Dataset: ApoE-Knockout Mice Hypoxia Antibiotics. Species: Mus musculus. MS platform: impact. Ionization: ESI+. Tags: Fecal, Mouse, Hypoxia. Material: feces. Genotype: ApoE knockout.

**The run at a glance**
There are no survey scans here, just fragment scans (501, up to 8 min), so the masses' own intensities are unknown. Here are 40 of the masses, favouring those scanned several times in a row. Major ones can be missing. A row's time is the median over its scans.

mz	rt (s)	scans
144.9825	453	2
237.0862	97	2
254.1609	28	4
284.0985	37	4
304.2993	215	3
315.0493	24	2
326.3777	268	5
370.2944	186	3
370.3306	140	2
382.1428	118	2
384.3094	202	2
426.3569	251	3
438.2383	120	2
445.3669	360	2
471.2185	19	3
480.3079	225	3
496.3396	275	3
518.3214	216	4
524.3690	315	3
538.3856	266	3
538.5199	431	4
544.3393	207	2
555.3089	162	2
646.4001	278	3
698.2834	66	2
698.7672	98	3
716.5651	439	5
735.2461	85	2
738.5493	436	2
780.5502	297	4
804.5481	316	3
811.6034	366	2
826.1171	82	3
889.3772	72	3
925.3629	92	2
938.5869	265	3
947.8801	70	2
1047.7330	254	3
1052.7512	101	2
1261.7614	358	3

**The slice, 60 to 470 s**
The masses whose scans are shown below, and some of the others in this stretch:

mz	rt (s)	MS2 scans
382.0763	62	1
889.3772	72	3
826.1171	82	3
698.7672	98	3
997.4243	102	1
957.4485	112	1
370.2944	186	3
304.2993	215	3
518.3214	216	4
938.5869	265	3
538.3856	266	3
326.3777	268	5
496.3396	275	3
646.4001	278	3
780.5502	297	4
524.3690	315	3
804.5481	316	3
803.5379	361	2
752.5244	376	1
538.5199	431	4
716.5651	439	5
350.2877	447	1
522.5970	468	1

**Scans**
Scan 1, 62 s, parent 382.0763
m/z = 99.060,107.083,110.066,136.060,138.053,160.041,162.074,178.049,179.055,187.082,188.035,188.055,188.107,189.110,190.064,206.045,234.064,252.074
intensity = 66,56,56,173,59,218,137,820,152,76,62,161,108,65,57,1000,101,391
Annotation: Ion formula probably C16H16NO10+. A better scan would help confirm this.

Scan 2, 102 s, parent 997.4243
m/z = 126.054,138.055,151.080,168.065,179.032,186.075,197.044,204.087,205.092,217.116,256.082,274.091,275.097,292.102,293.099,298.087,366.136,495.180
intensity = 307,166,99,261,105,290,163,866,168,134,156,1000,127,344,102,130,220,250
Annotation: By mass alone: 168.065 C8H10NO3+, 138.055 C7H8NO2+, 126.054 C6H8NO2+. No confident formula. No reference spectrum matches.

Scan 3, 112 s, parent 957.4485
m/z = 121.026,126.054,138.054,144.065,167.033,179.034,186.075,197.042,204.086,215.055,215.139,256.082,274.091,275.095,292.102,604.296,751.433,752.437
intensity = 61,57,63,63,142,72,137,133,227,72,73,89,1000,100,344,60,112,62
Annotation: By mass alone: 144.065 C6H10NO3+, 138.054 C7H8NO2+, 126.054 C6H8NO2+. No confident formula. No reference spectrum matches.

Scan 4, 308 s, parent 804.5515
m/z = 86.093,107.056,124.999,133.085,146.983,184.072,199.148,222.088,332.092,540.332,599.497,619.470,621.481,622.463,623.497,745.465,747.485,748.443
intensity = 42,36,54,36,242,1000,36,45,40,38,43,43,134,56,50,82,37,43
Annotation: Probably PC 38:7, C46H78NO8P, as [M+H]+.
Fragment ions: m/z 623.497 C34H72O7P+; m/z 621.481 C34H70O7P+; m/z 599.497 C39H67O4+; m/z 222.088 C8H17NO4P+; m/z 184.072 C5H15NO4P+; m/z 146.983 C4H4O4P+; m/z 124.999 C2H6O4P+

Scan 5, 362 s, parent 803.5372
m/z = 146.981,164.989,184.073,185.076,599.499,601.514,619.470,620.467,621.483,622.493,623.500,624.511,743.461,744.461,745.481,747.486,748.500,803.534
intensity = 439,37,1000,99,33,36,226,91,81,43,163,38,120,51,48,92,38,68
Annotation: A weak lead: PC 38:8, C46H76NO8P, [M+H]+. What was isolated is the M+1 isotope of that ion.

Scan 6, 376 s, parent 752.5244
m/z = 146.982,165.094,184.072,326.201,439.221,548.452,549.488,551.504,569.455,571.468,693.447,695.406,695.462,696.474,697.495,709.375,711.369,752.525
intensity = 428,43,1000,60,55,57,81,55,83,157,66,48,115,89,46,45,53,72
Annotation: Ion formula probably C42H75NO8P+. A better scan would help confirm this.
Fragment ions: m/z 752.525 C42H75NO8P+ precursor; m/z 695.462 C39H68O8P+; m/z 693.447 C39H66O8P+; m/z 571.468 C37H63O4+; m/z 569.455 C37H61O4+; m/z 439.221 C23H36O6P+; m/z 184.072 C5H15NO4P+

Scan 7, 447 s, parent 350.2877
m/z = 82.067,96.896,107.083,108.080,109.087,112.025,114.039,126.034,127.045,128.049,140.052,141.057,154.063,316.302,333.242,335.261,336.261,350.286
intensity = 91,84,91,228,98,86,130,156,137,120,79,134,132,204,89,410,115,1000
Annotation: By mass alone: 128.049 C9H6N+, 108.080 C7H10N+. No confident formula. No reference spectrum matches.

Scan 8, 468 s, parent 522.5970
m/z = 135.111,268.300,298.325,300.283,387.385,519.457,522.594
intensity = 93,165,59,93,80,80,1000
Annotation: Ion formula probably C36H76N+.

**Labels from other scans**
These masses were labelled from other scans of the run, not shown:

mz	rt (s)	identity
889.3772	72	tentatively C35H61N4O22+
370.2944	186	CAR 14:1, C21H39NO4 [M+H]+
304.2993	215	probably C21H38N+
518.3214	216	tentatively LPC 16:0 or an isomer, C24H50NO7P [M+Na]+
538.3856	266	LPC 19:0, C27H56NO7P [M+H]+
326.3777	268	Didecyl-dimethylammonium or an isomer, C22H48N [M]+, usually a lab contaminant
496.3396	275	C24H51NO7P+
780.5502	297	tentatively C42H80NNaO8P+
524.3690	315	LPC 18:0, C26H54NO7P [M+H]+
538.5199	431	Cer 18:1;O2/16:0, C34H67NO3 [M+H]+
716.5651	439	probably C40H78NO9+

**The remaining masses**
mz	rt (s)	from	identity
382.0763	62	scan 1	tentatively C16H16NO10+
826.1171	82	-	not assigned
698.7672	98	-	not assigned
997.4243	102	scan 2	not assigned
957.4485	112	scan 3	not assigned
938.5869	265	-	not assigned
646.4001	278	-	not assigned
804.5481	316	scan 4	likely PC 38:7, C46H78NO8P [M+H]+
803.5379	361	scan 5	perhaps an isotope peak of C46H77NO8P+
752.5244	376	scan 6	tentatively C42H75NO8P+
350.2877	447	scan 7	not assigned
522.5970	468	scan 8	tentatively C36H76N+